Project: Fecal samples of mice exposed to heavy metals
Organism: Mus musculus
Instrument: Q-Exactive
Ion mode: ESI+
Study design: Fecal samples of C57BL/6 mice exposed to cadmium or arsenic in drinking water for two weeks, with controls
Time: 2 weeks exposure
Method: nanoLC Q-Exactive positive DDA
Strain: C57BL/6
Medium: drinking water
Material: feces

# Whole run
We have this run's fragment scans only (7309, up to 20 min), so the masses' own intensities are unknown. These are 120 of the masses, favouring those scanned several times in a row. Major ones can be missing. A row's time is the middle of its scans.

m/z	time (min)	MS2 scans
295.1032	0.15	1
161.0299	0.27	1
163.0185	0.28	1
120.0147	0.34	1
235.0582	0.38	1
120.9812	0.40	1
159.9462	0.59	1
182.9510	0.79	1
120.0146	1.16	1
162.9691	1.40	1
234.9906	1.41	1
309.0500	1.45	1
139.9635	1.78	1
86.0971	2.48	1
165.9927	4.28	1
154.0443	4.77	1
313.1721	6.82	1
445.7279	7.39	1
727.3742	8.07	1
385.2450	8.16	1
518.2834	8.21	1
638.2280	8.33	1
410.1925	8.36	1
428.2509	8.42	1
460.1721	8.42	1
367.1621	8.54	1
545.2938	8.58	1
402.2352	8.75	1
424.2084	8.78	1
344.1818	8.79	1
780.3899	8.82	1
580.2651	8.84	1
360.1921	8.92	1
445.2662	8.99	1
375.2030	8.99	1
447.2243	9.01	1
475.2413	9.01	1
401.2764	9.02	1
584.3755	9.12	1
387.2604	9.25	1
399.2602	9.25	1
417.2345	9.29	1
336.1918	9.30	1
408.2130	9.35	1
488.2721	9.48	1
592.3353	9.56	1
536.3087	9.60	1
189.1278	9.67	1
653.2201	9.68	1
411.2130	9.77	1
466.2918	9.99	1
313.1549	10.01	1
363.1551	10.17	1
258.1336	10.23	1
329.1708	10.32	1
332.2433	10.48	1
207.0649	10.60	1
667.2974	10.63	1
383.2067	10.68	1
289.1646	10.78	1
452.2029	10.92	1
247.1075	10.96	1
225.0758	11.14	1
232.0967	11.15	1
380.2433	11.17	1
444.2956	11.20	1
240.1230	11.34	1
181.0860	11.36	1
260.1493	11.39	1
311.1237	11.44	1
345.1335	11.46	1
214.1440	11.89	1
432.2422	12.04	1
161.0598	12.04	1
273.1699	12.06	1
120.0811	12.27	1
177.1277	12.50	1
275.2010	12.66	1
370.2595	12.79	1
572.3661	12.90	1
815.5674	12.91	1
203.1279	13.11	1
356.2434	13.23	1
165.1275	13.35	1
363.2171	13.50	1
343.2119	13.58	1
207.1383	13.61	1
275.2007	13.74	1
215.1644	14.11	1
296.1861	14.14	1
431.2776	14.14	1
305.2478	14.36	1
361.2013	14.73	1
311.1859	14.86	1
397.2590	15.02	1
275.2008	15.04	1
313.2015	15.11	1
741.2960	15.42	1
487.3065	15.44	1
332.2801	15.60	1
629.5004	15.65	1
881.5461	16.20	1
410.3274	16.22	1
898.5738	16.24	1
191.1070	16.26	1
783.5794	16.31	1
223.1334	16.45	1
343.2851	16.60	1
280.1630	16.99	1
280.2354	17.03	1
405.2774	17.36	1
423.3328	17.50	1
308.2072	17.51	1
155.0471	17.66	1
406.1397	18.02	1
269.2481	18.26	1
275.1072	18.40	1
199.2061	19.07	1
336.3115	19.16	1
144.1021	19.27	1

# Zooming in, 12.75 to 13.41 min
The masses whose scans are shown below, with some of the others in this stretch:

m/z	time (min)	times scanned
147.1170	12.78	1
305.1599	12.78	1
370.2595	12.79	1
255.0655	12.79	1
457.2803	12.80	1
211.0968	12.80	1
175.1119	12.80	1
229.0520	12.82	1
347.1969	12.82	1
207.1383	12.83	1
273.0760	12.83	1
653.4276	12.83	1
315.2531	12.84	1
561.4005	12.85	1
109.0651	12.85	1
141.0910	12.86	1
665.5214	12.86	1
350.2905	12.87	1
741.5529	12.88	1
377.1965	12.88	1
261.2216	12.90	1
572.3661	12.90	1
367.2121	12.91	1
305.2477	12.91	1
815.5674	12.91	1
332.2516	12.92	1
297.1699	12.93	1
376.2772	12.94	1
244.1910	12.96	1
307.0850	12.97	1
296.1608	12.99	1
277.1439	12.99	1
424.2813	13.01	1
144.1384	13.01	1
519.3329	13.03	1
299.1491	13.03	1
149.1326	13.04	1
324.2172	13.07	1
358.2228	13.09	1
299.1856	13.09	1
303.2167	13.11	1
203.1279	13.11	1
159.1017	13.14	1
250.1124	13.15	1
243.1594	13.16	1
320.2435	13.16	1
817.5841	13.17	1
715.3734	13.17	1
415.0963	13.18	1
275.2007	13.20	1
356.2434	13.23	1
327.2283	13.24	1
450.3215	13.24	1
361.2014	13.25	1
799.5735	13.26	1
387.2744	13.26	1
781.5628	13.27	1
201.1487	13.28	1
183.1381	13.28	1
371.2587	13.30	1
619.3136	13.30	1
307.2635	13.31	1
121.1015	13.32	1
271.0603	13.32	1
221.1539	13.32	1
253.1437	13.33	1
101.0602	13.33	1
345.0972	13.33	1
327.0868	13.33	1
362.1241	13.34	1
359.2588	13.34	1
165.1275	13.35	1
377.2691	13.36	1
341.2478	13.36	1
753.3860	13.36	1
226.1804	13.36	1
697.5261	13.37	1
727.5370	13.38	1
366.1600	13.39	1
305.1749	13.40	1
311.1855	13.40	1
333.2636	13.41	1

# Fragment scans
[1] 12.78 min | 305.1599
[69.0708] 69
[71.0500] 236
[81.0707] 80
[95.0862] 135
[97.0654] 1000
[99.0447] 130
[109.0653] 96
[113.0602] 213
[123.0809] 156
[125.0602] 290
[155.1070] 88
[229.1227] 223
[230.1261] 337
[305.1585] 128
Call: Ion formula probably C14H25O7+.
Peak formulas, by exact mass: 305.1585 precursor | 155.1070 C9H15O2+ | 125.0602 C7H9O2+ | 123.0809 C8H11O+ | 113.0602 C6H9O2+ | 109.0653 C7H9O+ | 99.0447 C5H7O2+ | 97.0654 C6H9O+ | 95.0862 C7H11+ | 81.0707 C6H9+ | 71.0500 C4H7O+ | 69.0708 C5H9+

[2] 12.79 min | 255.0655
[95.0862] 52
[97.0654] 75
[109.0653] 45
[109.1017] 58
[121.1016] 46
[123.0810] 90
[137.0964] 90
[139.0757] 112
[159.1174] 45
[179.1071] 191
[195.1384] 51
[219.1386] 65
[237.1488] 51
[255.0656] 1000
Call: Fragments with one fitting formula: 97.0654 C6H9O+. No formula scored well. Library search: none.

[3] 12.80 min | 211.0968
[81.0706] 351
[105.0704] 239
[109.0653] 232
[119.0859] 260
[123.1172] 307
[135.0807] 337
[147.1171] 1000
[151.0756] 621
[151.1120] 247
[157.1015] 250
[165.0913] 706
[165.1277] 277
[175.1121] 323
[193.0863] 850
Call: Ion C11H15O4+, likely [M+H]+ of C11H14O4; structure open.
Peak formulas, by exact mass: 193.0863 C11H13O3+ (H2O lost) | 165.0913 C10H13O2+ (CH2O2 lost) | 151.0756 C9H11O2+ (C2H4O2 lost) | 135.0807 C9H11O+ (C2H4O3 lost) | 123.1172 C9H15+ (C2O4 lost) | 119.0859 C9H11+ (C2H4O4 lost) | 109.0653 C7H9O+ | 105.0704 C8H9+ | 81.0706 C6H9+

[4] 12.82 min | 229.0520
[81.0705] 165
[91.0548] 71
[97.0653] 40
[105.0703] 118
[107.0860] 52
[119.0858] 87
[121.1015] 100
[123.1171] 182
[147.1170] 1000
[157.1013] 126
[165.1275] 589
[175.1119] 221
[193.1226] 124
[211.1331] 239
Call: Fragments with one fitting formula: 121.1015 C9H13+, 119.0858 C9H11+, 107.0860 C8H11+, 105.0703 C8H9+, 91.0548 C7H7+, 81.0705 C6H9+. No formula scored well. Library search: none.

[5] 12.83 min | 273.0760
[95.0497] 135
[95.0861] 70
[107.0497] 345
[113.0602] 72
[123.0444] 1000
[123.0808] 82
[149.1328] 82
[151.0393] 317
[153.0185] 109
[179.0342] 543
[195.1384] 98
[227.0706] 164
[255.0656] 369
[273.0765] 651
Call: [M+H]+ of C15H12O5; a weak lead is BIDD:ER0071, O=C1c2c(O)cc(O)cc2OCC1c1ccc(O)cc1 or something close to it.
Possible structures for C15H12O5 [M+H]+ (probability): 0.34 BIDD:ER0071, O=C1c2c(O)cc(O)cc2OCC1c1ccc(O)cc1 | 0.19 6-Hydroxydihydrodaidzein, O=C1c2cc(O)c(O)cc2OCC1c1ccc(O)cc1 | 0.09 6,7-dihydroxy-3-(4-hydroxyphenyl)-3,4-dihydrochromen-2-one, O=C1Oc2cc(O)c(O)cc2CC1c1ccc(O)cc1 | 0.07 7,8-dihydroxy-3-(4-hydroxyphenyl)-3,4-dihydrochromen-2-one, O=C1Oc2c(ccc(O)c2O)CC1c1ccc(O)cc1 | 0.07 8-Hydroxydihydrodaidzein, O=C1c2ccc(O)c(O)c2OCC1c1ccc(O)cc1 | 0.24 something else
Peak formulas, by exact mass: 273.0765 precursor | 255.0656 C15H11O4+ (H2O lost) | 227.0706 C14H11O3+ (CH2O2 lost) | 179.0342 C9H7O4+ (C6H6O lost) | 153.0185 C7H5O4+ | 151.0393 C8H7O3+ | 123.0444 C7H7O2+ | 107.0497 C7H7O+ | 95.0497 C6H7O+

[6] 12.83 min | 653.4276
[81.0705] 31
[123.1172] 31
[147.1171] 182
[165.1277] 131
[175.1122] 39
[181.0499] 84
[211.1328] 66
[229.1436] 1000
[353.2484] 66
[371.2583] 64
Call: Tentative formulas, best first: C36H61O10+ 0.72. If right, neutral C36H60O10, [M+H]+. If C36H61O10+: assigned ions: 371.2583 C24H35O3+, 353.2484 C24H33O2+, 229.1436 C12H21O4+, 211.1328 C12H19O3+, 181.0499 C9H9O4+, 165.1277 C11H17O+, 147.1171 C11H15+. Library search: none.

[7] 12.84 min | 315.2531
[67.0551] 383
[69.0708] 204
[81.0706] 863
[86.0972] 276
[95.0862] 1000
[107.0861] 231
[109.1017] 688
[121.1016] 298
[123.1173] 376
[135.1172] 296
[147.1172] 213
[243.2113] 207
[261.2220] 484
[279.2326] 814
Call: Losses from the precursor: 2 H2O to 279.2326, 3 H2O to 261.2220. Fragments with one fitting formula: 123.1173 C9H15+, 109.1017 C8H13+, 107.0861 C8H11+, 95.0862 C7H11+, 86.0972 C5H12N+, 81.0706 C6H9+, 69.0708 C5H9+, 67.0551 C5H7+. Possible markers: 86.0972 (leucine or isoleucine immonium). No formula scored well. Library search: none.

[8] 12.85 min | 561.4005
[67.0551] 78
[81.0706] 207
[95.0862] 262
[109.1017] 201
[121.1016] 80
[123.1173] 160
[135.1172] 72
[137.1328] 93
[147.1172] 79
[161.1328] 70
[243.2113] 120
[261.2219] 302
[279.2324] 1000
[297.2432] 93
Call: Tentative formulas, best first: C30H57O9+ 0.80. If right, neutral C30H56O9, [M+H]+. If C30H57O9+: fragment formulas: 297.2432 C18H33O3+, 279.2324 C18H31O2+, 261.2219 C18H29O+, 243.2113 C18H27+, 161.1328 C12H17+, 147.1172 C11H15+, 137.1328 C10H17+, 135.1172 C10H15+, 123.1173 C9H15+, 121.1016 C9H13+, 109.1017 C8H13+, 95.0862 C7H11+, 81.0706 C6H9+, 67.0551 C5H7+. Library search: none.

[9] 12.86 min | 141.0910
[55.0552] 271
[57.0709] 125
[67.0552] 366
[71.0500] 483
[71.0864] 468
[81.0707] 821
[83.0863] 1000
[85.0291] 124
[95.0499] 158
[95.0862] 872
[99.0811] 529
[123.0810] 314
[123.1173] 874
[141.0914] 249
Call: Ion C8H13O2+, likely [M+H]+ of C8H12O2; structure open.
Peak formulas, by exact mass: 141.0914 precursor | 123.0810 C8H11O+ (H2O lost) | 99.0811 C6H11O+ (C2H2O lost) | 95.0862 C7H11+ (CH2O2 lost) | 95.0499 C6H7O+ (C2H6O lost) | 85.0291 C4H5O2+ (C4H8 lost) | 83.0863 C6H11+ (C2H2O2 lost) | 81.0707 C6H9+ (C2H4O2 lost) | 71.0864 C5H11+ (C3H2O2 lost) | 71.0500 C4H7O+ (C4H6O lost) | 67.0552 C5H7+ (C3H6O2 lost) | 57.0709 C4H9+ (C4H4O2 lost) | 55.0552 C4H7+ (C4H6O2 lost)

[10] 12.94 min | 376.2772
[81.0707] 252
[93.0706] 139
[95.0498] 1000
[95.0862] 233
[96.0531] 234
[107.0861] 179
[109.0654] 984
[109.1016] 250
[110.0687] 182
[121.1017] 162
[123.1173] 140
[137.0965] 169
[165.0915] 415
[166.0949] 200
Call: Fragments with one fitting formula: 123.1173 C9H15+, 121.1017 C9H13+, 109.1016 C8H13+, 109.0654 C7H9O+, 107.0861 C8H11+, 95.0862 C7H11+, 95.0498 C6H7O+, 93.0706 C7H9+, 81.0707 C6H9+. No formula scored well. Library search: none.

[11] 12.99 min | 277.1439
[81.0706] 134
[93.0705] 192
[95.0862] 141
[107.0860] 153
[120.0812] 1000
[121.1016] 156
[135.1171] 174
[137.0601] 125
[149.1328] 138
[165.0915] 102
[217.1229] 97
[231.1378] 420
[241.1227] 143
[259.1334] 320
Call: Losses from the precursor: H2O to 259.1334, 2 H2O to 241.1227. Fragments with one fitting formula: 149.1328 C11H17+, 135.1171 C10H15+, 121.1016 C9H13+, 120.0812 C8H10N+, 107.0860 C8H11+, 95.0862 C7H11+, 93.0705 C7H9+, 81.0706 C6H9+. Possible markers: 120.0812 (phenylalanine immonium). No formula scored well. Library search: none.

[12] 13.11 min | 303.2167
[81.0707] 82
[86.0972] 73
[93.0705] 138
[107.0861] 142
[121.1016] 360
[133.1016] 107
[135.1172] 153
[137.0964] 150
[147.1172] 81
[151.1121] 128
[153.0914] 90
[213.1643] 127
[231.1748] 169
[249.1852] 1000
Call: Ion C16H31O5+, likely [M+H]+ of C16H30O5; structure open. Likely class: Fatty Acyls.
Peak formulas, by exact mass: 249.1852 C16H25O2+ (3 H2O lost) | 231.1748 C16H23O+ | 213.1643 C16H21+ | 153.0914 C9H13O2+ | 151.1121 C10H15O+ | 147.1172 C11H15+ | 137.0964 C9H13O+ | 135.1172 C10H15+ | 133.1016 C10H13+ | 121.1016 C9H13+ | 107.0861 C8H11+ | 93.0705 C7H9+ | 81.0707 C6H9+

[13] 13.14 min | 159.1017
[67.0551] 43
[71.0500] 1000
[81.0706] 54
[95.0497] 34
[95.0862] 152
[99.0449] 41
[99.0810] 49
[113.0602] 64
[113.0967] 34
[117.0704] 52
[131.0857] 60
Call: Ion C8H15O3+, likely [M+H]+ of C8H14O3; structure open.
Peak formulas, by exact mass: 113.0602 C6H9O2+ (C2H6O lost) | 99.0810 C6H11O+ (C2H4O2 lost) | 99.0449 C5H7O2+ (C3H8O lost) | 95.0862 C7H11+ (CH2O2 + H2O lost) | 81.0706 C6H9+ (C2H6O3 lost) | 71.0500 C4H7O+ (C4H8O2 lost) | 67.0551 C5H7+ (C3H8O3 lost)

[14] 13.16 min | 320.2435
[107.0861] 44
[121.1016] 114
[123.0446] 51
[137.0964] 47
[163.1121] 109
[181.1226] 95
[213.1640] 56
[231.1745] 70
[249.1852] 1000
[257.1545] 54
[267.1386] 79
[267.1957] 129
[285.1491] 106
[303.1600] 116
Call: Appears at about the same time as scan 12, and together they fit one molecule, C16H30O5, as [M+H]+ there and [M+NH4]+ here. The ion is then C16H34NO5+.
Peak formulas, by exact mass: 267.1957 C16H27O3+ (2 H2O + NH3 lost) | 249.1852 C16H25O2+ | 231.1745 C16H23O+ | 163.1121 C11H15O+ | 137.0964 C9H13O+ | 123.0446 C7H7O2+ | 121.1016 C9H13+ | 107.0861 C8H11+

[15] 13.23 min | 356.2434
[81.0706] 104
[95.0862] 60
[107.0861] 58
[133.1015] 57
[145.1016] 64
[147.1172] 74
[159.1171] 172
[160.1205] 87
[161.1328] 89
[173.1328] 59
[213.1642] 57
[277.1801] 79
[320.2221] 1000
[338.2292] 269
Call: Composition C19H34NO5+; not identified further.
Peak formulas, by exact mass: 320.2221 C19H30NO3+ (2 H2O lost) | 277.1801 C17H25O3+ | 213.1642 C16H21+ | 173.1328 C13H17+ | 161.1328 C12H17+ | 159.1171 C12H15+ | 147.1172 C11H15+ | 145.1016 C11H13+ | 133.1015 C10H13+ | 107.0861 C8H11+ | 95.0862 C7H11+ | 81.0706 C6H9+

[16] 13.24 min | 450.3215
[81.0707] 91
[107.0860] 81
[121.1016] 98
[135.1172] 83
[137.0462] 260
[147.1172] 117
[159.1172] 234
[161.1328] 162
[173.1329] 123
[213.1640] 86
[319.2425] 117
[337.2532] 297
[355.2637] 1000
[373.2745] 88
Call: Ion C26H44NO5+, likely [M+NH4]+ of C26H40O5; structure open. Likely class: Steroids and steroid derivatives.
Possible structures for C26H40O5 [M+NH4]+ (probability): 0.10 CC(=O)OC1CCC2(C)C(CC(=O)C3C2CCC2(C)C(C(C)CCC(=O)O)CCC32)C1 | 0.04 CC(=O)OC1CCC2(C)C(C1)C(=O)CC1C2CCC2(C)C(C(C)CCC(=O)O)CCC12 (in silico) | 0.86 something else
Peak formulas, by exact mass: 373.2745 C24H37O3+ (C2H7NO2 lost) | 355.2637 C24H35O2+ | 337.2532 C24H33O+ | 319.2425 C24H31+ | 213.1640 C16H21+ | 173.1329 C13H17+ | 161.1328 C12H17+ | 159.1172 C12H15+ | 147.1172 C11H15+ | 135.1172 C10H15+ | 121.1016 C9H13+ | 107.0860 C8H11+ | 81.0707 C6H9+

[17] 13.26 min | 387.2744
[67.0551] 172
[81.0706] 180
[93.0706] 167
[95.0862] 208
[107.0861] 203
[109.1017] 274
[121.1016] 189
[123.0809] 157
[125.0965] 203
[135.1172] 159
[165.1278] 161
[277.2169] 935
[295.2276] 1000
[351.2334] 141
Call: Ion C21H39O6+, likely [M+H]+ of C21H38O6; structure open.
Peak formulas, by exact mass: 295.2276 C18H31O3+ (C3H8O3 lost) | 277.2169 C18H29O2+ | 165.1278 C11H17O+ | 135.1172 C10H15+ | 125.0965 C8H13O+ | 123.0809 C8H11O+ | 121.1016 C9H13+ | 109.1017 C8H13+ | 107.0861 C8H11+ | 95.0862 C7H11+ | 93.0706 C7H9+ | 81.0706 C6H9+ | 67.0551 C5H7+

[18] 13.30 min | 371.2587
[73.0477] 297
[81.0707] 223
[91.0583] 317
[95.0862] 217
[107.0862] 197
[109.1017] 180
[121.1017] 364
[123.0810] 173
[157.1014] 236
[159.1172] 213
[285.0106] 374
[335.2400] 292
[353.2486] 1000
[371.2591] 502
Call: Composition C24H35O3+; not identified further. Likely class: Steroids and steroid derivatives.
Possible structures (probability): 0.06 CC(CCC(=O)O)C1CCC2C3C(=O)C(O)C4CC(O)CCC4(C)C3CCC12C as [M+H-2H2O]+ | 0.06 3-Oxo-5beta-chola-7,9(11)-dien-24-oic Acid, CC(CCC(=O)O)C1CCC2C3=CCC4CC(=O)CCC4(C)C3=CCC21C as [M+H]+ | 0.04 7alpha-hydroxy-3-oxochol-4-en-24-oate, CC(CCC(=O)O)C1CCC2C3C(O)CC4=CC(=O)CCC4(C)C3CCC12C as [M+H-H2O]+ | 0.84 something else
Peak formulas, by exact mass: 371.2591 precursor | 353.2486 C24H33O2+ (H2O lost) | 335.2400 C24H31O+ (2 H2O lost) | 159.1172 C12H15+ | 157.1014 C12H13+ | 123.0810 C8H11O+ | 121.1017 C9H13+ | 109.1017 C8H13+ | 107.0862 C8H11+ | 95.0862 C7H11+ | 81.0707 C6H9+

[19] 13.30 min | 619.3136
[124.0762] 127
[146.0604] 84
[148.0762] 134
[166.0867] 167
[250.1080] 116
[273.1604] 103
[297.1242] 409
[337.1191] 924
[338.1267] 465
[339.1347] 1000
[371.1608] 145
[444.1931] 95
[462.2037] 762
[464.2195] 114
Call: Fragments with one fitting formula: 124.0762 C7H10NO+. No formula scored well. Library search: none.

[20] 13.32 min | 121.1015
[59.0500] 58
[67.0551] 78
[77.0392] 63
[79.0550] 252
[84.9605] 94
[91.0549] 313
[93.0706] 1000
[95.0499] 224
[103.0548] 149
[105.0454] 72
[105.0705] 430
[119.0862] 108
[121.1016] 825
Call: Composition C9H13+; not identified further.
Possible structures for C9H14O [M+H-H2O]+ (probability): 0.13 2-methylocta-3,5,7-trien-2-ol, C=CC=CC=CC(C)(C)O | 0.09 nona-3,5,7-trien-2-ol, CC=CC=CC=CC(C)O | 0.04 2,6-dimethylhept-5-en-3-yn-2-ol, CC(C)=CC#CC(C)(C)O | 0.74 something else
Peak formulas, by exact mass: 121.1016 precursor | 105.0705 C8H9+ (CH4 lost) | 93.0706 C7H9+ (C2H4 lost) | 91.0549 C7H7+ (C2H6 lost) | 79.0550 C6H7+ (C3H6 lost) | 77.0392 C6H5+ (C3H8 lost) | 67.0551 C5H7+ (C4H6 lost)

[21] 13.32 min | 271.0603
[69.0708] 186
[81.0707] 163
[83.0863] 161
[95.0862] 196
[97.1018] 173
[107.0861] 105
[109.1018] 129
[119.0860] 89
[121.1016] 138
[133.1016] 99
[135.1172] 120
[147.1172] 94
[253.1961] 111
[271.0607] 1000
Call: Fragments with one fitting formula: 83.0863 C6H11+, 81.0707 C6H9+, 69.0708 C5H9+. No formula scored well. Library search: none.

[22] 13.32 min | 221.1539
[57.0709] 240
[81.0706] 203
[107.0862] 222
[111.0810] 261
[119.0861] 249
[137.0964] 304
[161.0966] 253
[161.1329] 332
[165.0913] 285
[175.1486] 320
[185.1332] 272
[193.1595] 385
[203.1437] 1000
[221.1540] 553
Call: Composition C14H21O2+; not identified further.
Peak formulas, by exact mass: 221.1540 precursor | 203.1437 C14H19O+ (H2O lost) | 193.1595 C13H21O+ (CO lost) | 185.1332 C14H17+ (2 H2O lost) | 175.1486 C13H19+ (CH2O2 lost) | 165.0913 C10H13O2+ (C4H8 lost) | 161.1329 C12H17+ (C2H4O2 lost) | 161.0966 C11H13O+ (C3H8O lost) | 137.0964 C9H13O+ (C5H8O lost) | 119.0861 C9H11+ | 111.0810 C7H11O+ | 107.0862 C8H11+ | 81.0706 C6H9+ | 57.0709 C4H9+

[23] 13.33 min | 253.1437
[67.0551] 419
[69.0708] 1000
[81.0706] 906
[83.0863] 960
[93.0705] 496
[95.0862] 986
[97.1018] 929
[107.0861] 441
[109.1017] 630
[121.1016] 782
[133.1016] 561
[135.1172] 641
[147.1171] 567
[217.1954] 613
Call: Composition C14H21O4+; not identified further.
Peak formulas, by exact mass: 147.1171 C11H15+ | 135.1172 C10H15+ | 133.1016 C10H13+ | 121.1016 C9H13+ | 109.1017 C8H13+ | 107.0861 C8H11+ | 97.1018 C7H13+ | 95.0862 C7H11+ | 93.0705 C7H9+ | 83.0863 C6H11+ | 81.0706 C6H9+ | 69.0708 C5H9+ | 67.0551 C5H7+

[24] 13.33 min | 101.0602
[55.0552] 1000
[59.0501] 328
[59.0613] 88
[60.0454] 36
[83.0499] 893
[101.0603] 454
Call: Composition C5H9O2+; not identified further. Likely class: Lactones.
Peak formulas, by exact mass: 101.0603 precursor | 83.0499 C5H7O+ (H2O lost) | 59.0501 C3H7O+ (C2H2O lost) | 55.0552 C4H7+ (CH2O2 lost)

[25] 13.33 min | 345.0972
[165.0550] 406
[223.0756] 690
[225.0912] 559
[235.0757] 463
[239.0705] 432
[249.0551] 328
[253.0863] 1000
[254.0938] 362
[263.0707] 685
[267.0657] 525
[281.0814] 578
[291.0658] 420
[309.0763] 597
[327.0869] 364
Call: Ion C18H17O7+, likely [M+H]+ of C18H16O7; structure open.
Peak formulas, by exact mass: 327.0869 C18H15O6+ (H2O lost) | 309.0763 C18H13O5+ (2 H2O lost) | 291.0658 C18H11O4+ (3 H2O lost) | 281.0814 C17H13O4+ (CH2O2 + H2O lost) | 267.0657 C16H11O4+ (C2H6O3 lost) | 263.0707 C17H11O3+ | 254.0938 C16H14O3+• | 253.0863 C16H13O3+ (C2H4O4 lost) | 249.0551 C16H9O3+ | 239.0705 C15H11O3+ | 235.0757 C16H11O2+ | 225.0912 C15H13O2+ | 223.0756 C15H11O2+ | 165.0550 C9H9O3+

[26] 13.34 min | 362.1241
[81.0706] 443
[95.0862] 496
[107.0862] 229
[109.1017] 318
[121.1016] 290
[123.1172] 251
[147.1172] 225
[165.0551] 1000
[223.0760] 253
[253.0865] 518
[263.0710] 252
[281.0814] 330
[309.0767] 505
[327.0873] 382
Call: Comes out with scan 25, and together they fit one molecule, C18H16O7, as [M+H]+ there and [M+NH4]+ here. That would make the ion C18H20NO7+.
Peak formulas, by exact mass: 327.0873 C18H15O6+ (H2O + NH3 lost) | 309.0767 C18H13O5+ (2 H2O + NH3 lost) | 281.0814 C17H13O4+ | 263.0710 C17H11O3+ | 253.0865 C16H13O3+ | 223.0760 C15H11O2+ | 165.0551 C9H9O3+ | 147.1172 C11H15+ | 123.1172 C9H15+ | 121.1016 C9H13+ | 109.1017 C8H13+ | 107.0862 C8H11+ | 95.0862 C7H11+ | 81.0706 C6H9+

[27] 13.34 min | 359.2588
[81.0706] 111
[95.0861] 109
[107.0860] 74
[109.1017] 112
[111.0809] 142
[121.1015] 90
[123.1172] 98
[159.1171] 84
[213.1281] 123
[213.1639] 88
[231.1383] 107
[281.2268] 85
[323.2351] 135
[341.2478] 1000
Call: Ion C23H35O3+, likely [M+H-2H2O]+ of C23H38O5; structure open.
Possible structures for C23H38O5 [M+H-2H2O]+ (probability): 0.22 Norcholic acid, CC(CC(=O)O)C1CCC2C3C(O)CC4CC(O)CCC4(C)C3CC(O)C12C | 0.10 Noravicholic acid, CC(CC(=O)O)C1C(O)CC2C3C(O)CC4CC(O)CCC4(C)C3CCC21C | 0.68 something else
Peak formulas, by exact mass: 341.2478 C23H33O2+ (H2O lost) | 281.2268 C21H29+ (C2H6O3 lost) | 231.1383 C15H19O2+ | 213.1639 C16H21+ | 213.1281 C15H17O+ | 159.1171 C12H15+ | 123.1172 C9H15+ | 121.1015 C9H13+ | 111.0809 C7H11O+ | 109.1017 C8H13+ | 107.0860 C8H11+ | 95.0861 C7H11+ | 81.0706 C6H9+

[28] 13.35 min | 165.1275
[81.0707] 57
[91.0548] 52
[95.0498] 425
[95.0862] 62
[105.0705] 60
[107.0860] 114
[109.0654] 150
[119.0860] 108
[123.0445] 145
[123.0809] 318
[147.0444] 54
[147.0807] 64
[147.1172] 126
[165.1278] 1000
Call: Composition C11H17O+; not identified further.
Peak formulas, by exact mass: 165.1278 precursor | 147.1172 C11H15+ (H2O lost) | 123.0809 C8H11O+ (C3H6 lost) | 119.0860 C9H11+ (C2H6O lost) | 109.0654 C7H9O+ (C4H8 lost) | 107.0860 C8H11+ (C3H6O lost) | 105.0705 C8H9+ (C3H8O lost) | 95.0862 C7H11+ (C4H6O lost) | 95.0498 C6H7O+ (C5H10 lost) | 91.0548 C7H7+ (C4H10O lost) | 81.0707 C6H9+ (C5H8O lost)

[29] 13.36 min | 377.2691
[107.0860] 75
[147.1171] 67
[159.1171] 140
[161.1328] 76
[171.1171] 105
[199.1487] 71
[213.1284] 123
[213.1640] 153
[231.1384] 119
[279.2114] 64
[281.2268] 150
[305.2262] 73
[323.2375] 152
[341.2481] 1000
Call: Elutes with scan 27, and together they fit one molecule, C23H38O5, as [M+H-2H2O]+ there and [M+H-H2O]+ here. Level 2: C23H38O5 | [M+H-H2O]+ | CC(CC(=O)O)C1CCC2C3C(O)CC4CC(O)CCC4(C)C3CC(O)C12C Isomers are not excluded.
Peak formulas, by exact mass: 341.2481 C23H33O2+ (2 H2O lost) | 323.2375 C23H31O+ (3 H2O lost) | 281.2268 C21H29+ | 279.2114 C21H27+ | 231.1384 C15H19O2+ | 213.1640 C16H21+ | 199.1487 C15H19+ | 171.1171 C13H15+ | 161.1328 C12H17+ | 159.1171 C12H15+ | 147.1171 C11H15+ | 107.0860 C8H11+

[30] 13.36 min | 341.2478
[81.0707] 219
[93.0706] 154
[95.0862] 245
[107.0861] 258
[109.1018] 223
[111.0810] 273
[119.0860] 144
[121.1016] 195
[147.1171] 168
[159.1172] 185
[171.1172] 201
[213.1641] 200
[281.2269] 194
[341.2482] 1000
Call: Composition C23H33O2+; not identified further. Likely class: Steroids and steroid derivatives.
Peak formulas, by exact mass: 341.2482 precursor | 281.2269 C21H29+ (C2H4O2 lost) | 213.1641 C16H21+ | 171.1172 C13H15+ | 159.1172 C12H15+ | 147.1171 C11H15+ | 121.1016 C9H13+ | 119.0860 C9H11+ | 111.0810 C7H11O+ | 109.1018 C8H13+ | 107.0861 C8H11+ | 95.0862 C7H11+ | 93.0706 C7H9+ | 81.0707 C6H9+

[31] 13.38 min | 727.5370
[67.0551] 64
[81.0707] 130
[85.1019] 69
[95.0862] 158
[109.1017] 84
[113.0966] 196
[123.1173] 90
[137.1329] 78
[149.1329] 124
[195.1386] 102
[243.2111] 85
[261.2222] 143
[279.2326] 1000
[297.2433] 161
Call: Tentative formulas, best first: C41H75O10+ 0.75. If right, neutral C41H74O10, [M+H]+. If C41H75O10+: fragment formulas: 297.2433 C18H33O3+, 279.2326 C18H31O2+, 261.2222 C18H29O+, 243.2111 C18H27+, 195.1386 C12H19O2+, 149.1329 C11H17+, 137.1329 C10H17+, 123.1173 C9H15+, 113.0966 C7H13O+, 109.1017 C8H13+, 95.0862 C7H11+, 85.1019 C6H13+, 81.0707 C6H9+, 67.0551 C5H7+. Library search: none.

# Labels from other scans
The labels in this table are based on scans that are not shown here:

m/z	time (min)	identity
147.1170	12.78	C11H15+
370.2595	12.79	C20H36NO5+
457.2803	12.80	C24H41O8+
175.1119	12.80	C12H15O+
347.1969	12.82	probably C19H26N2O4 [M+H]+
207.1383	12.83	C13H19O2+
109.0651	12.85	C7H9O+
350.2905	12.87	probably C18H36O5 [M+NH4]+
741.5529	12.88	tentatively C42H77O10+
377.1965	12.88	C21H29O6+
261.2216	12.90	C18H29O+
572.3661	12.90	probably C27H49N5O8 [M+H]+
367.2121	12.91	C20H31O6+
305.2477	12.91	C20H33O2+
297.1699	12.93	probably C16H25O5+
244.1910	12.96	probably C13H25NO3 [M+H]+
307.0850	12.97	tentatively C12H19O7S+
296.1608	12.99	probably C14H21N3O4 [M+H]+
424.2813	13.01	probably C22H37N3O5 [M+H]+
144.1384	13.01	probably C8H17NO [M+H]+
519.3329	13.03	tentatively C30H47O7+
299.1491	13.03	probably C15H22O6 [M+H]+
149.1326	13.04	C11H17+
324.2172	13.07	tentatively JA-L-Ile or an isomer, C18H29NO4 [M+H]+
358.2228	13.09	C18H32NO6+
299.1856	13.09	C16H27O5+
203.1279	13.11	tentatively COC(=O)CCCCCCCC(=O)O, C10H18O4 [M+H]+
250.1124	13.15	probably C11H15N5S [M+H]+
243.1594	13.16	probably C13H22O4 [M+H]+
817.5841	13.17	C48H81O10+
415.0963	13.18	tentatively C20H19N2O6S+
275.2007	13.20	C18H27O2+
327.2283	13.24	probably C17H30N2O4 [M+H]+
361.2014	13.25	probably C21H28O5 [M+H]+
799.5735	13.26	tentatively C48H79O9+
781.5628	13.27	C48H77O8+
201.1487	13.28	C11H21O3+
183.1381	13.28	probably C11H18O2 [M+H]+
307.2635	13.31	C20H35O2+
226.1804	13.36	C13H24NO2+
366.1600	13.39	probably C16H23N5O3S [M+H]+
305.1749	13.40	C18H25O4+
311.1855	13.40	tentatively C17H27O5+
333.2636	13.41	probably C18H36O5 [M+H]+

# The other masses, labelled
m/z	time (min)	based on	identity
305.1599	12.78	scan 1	tentatively C14H25O7+
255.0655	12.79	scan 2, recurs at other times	unknown (perhaps background, or a peak's tail)
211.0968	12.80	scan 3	probably C11H14O4 [M+H]+
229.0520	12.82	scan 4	unknown
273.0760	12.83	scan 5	tentatively BIDD:ER0071 or an isomer, C15H12O5 [M+H]+
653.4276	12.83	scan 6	unknown
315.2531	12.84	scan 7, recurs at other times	unknown (perhaps background, or a peak's tail)
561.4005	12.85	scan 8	unknown
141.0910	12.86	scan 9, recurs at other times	probably C8H12O2 [M+H]+ (perhaps background, or a peak's tail)
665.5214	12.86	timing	probably [2M+H]+ of the molecule that gives 350.2905 (C18H36O5)
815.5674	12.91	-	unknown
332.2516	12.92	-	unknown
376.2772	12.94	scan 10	unknown
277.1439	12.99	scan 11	unknown
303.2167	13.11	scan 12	probably C16H30O5 [M+H]+
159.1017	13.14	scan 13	probably C8H14O3 [M+H]+
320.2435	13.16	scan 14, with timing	probably [M+NH4]+ of the molecule that gives 303.2167 (C16H30O5)
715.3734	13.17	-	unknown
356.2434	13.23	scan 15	C19H34NO5+
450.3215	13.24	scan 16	probably C26H40O5 [M+NH4]+
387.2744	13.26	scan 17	probably C21H38O6 [M+H]+
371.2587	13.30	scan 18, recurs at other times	C24H35O3+ (perhaps background, or a peak's tail)
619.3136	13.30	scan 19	unknown
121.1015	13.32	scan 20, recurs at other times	C9H13+ (perhaps background, or a peak's tail)
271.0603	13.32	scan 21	unknown
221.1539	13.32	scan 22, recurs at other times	C14H21O2+ (perhaps background, or a peak's tail)
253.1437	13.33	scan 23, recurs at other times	C14H21O4+ (perhaps background, or a peak's tail)
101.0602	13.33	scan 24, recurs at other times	C5H9O2+ (perhaps background, or a peak's tail)
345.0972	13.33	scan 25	probably C18H16O7 [M+H]+
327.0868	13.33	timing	probably [M+H-H2O]+ of the molecule that gives 345.0972 (C18H16O7)
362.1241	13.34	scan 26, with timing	probably [M+NH4]+ of the molecule that gives 345.0972 (C18H16O7)
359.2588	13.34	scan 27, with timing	probably [M+H-2H2O]+ of the molecule that gives 377.2691 (C23H38O5)
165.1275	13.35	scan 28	C11H17O+
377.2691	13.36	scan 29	putatively CC(CC(=O)O)C1CCC2C3C(O)CC4CC(O)CCC4(C)C3CC(O)C12C, C23H38O5 [M+H-H2O]+
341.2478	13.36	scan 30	C23H33O2+
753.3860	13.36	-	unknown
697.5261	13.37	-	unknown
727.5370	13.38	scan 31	unknown

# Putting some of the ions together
- At 12.87 min, 2 masses probably come from one molecule, C18H36O5: 350.2905 [M+NH4]+ and 665.5214 [2M+H]+.
- At 13.11 min, 2 masses probably come from one molecule, C16H30O5: 303.2167 [M+H]+ and 320.2435 [M+NH4]+.
- At 13.33 min, 3 masses probably come from one molecule, C18H16O7: 345.0972 [M+H]+, 362.1241 [M+NH4]+ and 327.0868 [M+H-H2O]+.
- At 13.36 min, 2 masses probably come from one molecule, putatively CC(CC(=O)O)C1CCC2C3C(O)CC4CC(O)CCC4(C)C3CC(O)C12C (C23H38O5): 377.2691 [M+H-H2O]+ and 359.2588 [M+H-2H2O]+.